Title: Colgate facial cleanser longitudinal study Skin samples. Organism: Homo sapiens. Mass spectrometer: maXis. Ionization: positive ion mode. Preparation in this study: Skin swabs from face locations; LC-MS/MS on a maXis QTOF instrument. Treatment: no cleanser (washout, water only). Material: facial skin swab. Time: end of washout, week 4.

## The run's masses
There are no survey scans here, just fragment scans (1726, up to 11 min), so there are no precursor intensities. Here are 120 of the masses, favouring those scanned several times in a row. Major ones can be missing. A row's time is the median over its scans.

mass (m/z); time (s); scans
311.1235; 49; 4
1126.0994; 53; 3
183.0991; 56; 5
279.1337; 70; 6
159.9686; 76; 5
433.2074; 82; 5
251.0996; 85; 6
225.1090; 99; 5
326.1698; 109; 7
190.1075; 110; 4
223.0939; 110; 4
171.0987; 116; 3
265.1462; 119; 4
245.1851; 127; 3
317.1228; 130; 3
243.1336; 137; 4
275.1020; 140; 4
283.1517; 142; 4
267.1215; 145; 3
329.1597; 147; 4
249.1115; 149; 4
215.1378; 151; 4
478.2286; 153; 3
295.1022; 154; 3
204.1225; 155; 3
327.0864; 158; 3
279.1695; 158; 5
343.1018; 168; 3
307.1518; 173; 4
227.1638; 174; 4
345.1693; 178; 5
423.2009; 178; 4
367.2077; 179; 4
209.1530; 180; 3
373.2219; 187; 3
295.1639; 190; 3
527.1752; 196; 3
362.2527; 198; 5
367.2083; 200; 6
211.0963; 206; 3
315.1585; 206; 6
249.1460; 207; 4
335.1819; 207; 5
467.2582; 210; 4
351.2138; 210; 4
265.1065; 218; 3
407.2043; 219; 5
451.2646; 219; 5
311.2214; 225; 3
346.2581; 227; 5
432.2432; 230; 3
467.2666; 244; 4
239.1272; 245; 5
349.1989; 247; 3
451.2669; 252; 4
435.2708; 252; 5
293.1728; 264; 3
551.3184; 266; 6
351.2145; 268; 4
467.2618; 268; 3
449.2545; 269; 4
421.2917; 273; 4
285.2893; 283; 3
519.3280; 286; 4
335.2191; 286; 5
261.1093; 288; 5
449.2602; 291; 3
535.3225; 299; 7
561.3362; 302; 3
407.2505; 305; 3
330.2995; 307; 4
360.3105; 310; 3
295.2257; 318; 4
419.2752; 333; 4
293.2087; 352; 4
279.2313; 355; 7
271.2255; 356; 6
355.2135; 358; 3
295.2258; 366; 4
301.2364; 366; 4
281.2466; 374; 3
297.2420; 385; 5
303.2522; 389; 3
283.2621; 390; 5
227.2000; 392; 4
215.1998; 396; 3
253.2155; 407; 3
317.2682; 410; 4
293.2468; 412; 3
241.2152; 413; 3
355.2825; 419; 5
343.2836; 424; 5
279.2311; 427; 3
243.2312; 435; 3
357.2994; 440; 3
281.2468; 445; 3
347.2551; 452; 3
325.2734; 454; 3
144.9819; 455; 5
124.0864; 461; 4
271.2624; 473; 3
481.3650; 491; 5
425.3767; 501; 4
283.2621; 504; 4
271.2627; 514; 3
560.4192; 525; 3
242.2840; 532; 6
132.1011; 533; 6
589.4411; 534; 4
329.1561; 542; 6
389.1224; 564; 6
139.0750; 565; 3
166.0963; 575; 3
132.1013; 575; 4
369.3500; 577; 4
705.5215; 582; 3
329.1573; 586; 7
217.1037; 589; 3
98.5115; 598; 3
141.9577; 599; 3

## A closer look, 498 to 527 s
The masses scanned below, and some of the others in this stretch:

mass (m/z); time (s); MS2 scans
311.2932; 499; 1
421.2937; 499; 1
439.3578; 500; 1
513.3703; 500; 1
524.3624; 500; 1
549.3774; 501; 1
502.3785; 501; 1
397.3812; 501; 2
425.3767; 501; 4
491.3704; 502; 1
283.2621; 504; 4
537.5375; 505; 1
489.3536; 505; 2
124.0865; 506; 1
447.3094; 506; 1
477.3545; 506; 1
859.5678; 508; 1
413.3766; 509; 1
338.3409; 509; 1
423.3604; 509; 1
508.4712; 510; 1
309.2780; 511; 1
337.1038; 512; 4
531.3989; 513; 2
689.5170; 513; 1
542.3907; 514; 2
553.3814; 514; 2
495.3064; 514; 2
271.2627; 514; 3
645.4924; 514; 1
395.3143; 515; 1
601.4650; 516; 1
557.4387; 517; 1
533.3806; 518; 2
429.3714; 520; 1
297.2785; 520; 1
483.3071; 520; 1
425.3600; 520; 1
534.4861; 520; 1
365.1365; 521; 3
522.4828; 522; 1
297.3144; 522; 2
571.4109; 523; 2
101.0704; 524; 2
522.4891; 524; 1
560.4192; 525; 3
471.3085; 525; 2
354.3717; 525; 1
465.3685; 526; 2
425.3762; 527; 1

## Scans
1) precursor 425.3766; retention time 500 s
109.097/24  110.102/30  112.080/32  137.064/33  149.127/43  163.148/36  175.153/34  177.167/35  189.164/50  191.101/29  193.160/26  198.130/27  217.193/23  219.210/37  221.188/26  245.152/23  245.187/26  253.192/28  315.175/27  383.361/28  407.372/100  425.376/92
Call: Tentative composition C30H49O+.

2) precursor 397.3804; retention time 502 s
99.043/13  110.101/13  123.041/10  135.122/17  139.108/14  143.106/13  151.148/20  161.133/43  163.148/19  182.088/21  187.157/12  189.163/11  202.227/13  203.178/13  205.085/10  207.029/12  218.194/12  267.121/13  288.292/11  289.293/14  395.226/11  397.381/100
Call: Tentative composition C29H49+. This scan alone may not settle the call. Some main peaks are unassigned, so the spectrum may be mixed.

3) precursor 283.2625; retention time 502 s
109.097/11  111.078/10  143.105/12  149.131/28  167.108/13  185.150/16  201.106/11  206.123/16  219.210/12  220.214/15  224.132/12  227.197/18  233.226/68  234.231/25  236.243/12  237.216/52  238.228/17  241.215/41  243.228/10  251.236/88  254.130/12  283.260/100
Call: Tentatively the lipid FA 17:1 methyl ester (C18H34O2, [M+H]+).

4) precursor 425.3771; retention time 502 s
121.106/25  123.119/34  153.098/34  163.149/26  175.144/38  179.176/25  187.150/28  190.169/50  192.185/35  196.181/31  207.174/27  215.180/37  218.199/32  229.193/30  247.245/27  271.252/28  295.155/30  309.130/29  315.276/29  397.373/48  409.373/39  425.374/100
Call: Tentative composition C30H49O+. Some main peaks are unassigned, so the spectrum may be mixed.

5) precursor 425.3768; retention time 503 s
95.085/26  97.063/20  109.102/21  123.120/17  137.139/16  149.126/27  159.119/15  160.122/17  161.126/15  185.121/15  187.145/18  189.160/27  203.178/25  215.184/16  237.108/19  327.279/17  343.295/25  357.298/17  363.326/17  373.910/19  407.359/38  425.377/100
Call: Tentative composition C30H49O+. Some main peaks are unassigned, so the spectrum may be mixed.

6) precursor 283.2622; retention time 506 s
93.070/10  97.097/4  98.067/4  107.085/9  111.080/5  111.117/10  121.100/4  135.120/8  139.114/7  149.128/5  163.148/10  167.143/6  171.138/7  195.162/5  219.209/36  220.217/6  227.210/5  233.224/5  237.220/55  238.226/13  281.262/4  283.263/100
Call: C18H35O2+; most likely C18H34O2 as [M+H]+. No structure assigned. Class: Fatty Acyls.
Annotated peaks:
  93.070 C7H9+
  107.085 C8H11+
  111.080 C7H11O+
  111.117 C8H15+
  121.100 C9H13+
  167.143 C11H19O+
  171.138 C10H19O2+
  219.209 C16H27+
  237.220 C16H29O+
  283.263 C18H35O2+ (precursor)

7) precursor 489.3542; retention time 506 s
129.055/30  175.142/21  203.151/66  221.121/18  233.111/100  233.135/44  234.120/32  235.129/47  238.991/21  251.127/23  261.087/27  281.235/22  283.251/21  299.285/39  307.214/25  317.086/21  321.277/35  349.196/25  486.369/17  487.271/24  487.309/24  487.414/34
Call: Tentative composition C30H49O5+. This scan alone may not settle the call. Some main peaks are unassigned, so the spectrum may be mixed.

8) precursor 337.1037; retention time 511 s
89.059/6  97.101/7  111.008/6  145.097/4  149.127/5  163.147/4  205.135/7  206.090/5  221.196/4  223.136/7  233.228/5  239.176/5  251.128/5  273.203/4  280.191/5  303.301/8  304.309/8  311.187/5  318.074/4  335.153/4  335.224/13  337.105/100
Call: Tentative composition C18H18NaO5+. This scan alone may not settle the call.

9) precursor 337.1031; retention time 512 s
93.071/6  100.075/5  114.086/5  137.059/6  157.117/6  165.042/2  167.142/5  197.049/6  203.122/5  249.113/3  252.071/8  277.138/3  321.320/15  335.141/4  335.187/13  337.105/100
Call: Tentative composition C18H18NaO5+. This scan alone may not settle the call.

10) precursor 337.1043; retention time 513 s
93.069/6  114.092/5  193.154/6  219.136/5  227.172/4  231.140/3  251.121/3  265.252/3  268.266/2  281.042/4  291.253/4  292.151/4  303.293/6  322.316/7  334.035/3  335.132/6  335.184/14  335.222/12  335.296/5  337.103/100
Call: Tentative composition C18H18NaO5+. This scan alone may not settle the call.

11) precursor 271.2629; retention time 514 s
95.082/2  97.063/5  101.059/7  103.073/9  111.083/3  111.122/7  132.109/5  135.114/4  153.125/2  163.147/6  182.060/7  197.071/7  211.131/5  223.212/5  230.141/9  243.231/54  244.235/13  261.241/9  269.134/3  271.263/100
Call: C17H35O2+; most likely C17H34O2 as [M+H]+. No structure assigned.

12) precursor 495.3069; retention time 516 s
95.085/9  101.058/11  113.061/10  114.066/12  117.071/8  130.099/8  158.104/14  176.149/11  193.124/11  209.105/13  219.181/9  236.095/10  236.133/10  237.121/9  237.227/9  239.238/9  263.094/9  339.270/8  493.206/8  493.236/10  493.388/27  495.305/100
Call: Tentative composition C24H48O8P+. This scan alone may not settle the call.

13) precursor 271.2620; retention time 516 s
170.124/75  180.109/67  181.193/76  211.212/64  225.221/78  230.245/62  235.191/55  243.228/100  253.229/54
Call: Tentative composition C17H35O2+.

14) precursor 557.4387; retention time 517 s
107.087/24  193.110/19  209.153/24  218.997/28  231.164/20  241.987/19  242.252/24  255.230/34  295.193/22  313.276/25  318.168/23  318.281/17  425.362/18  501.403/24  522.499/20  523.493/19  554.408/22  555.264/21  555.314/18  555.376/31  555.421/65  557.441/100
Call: Tentative composition C30H62NaO7+. This ion alone may not settle the call.

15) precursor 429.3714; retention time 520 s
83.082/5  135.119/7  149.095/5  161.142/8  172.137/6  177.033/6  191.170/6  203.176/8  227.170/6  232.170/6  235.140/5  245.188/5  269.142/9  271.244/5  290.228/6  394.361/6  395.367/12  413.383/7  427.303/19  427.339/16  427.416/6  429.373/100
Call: Tentative composition C29H49O2+.

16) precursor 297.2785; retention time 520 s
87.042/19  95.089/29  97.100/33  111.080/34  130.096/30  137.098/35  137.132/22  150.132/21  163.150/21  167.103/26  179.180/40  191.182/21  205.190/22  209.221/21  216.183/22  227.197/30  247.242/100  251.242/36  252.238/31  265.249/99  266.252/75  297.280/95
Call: C19H37O2+; most likely C19H36O2 as [M+H]+. No structure assigned. Some main peaks are unassigned, so the spectrum may be mixed.

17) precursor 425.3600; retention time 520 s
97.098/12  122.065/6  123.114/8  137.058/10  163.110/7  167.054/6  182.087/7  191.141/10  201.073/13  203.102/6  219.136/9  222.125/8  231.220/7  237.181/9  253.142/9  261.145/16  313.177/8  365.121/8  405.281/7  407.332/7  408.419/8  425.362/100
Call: Tentative composition C26H49O4+. This scan alone may not settle the call.

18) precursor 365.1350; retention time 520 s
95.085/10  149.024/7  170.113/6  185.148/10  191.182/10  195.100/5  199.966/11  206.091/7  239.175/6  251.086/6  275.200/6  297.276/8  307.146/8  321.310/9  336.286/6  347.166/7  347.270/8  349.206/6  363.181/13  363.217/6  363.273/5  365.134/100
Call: Ion formula C20H22NaO5+; adduct and structure open. This ion alone may not settle the call.

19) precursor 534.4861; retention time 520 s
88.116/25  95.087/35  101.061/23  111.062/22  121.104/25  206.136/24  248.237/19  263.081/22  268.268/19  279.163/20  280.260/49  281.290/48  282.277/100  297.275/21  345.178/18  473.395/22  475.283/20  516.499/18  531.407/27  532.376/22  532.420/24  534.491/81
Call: Tentative composition C34H64NO3+. Some main peaks are unassigned, so the spectrum may be mixed.

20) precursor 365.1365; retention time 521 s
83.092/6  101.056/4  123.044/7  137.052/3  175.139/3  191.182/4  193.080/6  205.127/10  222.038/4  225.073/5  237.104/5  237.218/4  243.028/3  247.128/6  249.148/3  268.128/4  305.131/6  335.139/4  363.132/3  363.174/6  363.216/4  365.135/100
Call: Tentative composition C20H22NaO5+. This ion alone may not settle the call.

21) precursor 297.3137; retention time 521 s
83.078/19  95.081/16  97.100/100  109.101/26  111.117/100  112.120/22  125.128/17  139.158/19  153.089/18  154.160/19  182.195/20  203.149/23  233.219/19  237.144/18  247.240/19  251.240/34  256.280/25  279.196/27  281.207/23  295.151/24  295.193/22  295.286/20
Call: Tentative composition C20H41O+. Some main peaks are unassigned, so the spectrum may be mixed.

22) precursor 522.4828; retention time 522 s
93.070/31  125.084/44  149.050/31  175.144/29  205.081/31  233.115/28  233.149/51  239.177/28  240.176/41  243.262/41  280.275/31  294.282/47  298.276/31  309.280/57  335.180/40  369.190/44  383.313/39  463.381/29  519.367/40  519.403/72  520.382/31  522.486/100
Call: Tentative composition C33H64NO3+. This scan alone may not settle the call. Some main peaks are unassigned, so the spectrum may be mixed.

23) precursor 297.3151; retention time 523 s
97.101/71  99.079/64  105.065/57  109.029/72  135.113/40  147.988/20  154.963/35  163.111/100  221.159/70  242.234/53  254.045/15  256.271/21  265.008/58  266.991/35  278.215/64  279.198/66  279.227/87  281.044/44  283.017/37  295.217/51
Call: Tentative composition C20H41O+. This scan alone may not settle the call. Some main peaks are unassigned, so the spectrum may be mixed.

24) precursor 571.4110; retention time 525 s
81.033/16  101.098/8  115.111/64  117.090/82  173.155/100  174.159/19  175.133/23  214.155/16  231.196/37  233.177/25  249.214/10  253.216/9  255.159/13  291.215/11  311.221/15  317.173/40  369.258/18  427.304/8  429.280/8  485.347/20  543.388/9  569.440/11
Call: Low-mass fragments fit 173.155 C10H21O2+.

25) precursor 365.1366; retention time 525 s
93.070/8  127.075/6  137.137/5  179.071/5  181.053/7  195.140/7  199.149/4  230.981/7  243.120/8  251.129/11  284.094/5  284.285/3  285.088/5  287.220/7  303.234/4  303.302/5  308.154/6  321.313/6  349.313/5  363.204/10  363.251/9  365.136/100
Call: Ion formula C20H22NaO5+; adduct and structure open. This ion alone may not settle the call.

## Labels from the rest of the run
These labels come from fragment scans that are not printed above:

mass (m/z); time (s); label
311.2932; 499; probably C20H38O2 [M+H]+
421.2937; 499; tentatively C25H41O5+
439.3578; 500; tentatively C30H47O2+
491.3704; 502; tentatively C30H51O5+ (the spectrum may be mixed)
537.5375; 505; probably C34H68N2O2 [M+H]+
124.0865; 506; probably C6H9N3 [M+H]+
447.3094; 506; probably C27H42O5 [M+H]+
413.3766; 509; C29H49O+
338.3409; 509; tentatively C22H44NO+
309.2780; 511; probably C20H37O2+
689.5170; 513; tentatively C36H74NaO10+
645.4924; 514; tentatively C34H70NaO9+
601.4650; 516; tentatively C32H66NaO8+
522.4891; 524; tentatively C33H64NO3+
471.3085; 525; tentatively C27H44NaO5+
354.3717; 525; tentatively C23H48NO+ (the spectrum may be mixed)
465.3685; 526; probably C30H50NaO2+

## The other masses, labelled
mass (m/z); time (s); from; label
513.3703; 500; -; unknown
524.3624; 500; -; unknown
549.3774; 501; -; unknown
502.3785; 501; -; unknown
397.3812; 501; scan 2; tentatively C29H49+ (the spectrum may be mixed)
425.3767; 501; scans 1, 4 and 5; tentatively C30H49O+
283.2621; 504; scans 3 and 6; tentatively FA 17:1 methyl ester, C18H34O2 [M+H]+
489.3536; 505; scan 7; tentatively C30H49O5+ (the spectrum may be mixed)
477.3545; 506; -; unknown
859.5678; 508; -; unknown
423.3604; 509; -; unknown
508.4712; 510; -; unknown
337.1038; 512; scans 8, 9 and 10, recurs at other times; tentatively C18H18NaO5+ (perhaps background, or a peak's tail)
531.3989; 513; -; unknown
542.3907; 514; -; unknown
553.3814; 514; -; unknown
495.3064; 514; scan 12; tentatively C24H48O8P+
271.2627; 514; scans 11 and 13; probably C17H34O2 [M+H]+
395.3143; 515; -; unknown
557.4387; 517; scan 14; tentatively C30H62NaO7+
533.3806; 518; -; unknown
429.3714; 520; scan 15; tentatively C29H49O2+
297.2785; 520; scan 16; probably C19H36O2 [M+H]+ (the spectrum may be mixed)
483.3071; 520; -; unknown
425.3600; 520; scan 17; tentatively C26H49O4+
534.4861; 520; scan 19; tentatively C34H64NO3+ (the spectrum may be mixed)
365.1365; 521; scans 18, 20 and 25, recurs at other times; probably C20H22NaO5+ (perhaps background, or a peak's tail)
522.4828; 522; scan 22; tentatively C33H64NO3+ (the spectrum may be mixed)
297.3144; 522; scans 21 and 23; tentatively C20H41O+ (the spectrum may be mixed)
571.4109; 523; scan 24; unknown
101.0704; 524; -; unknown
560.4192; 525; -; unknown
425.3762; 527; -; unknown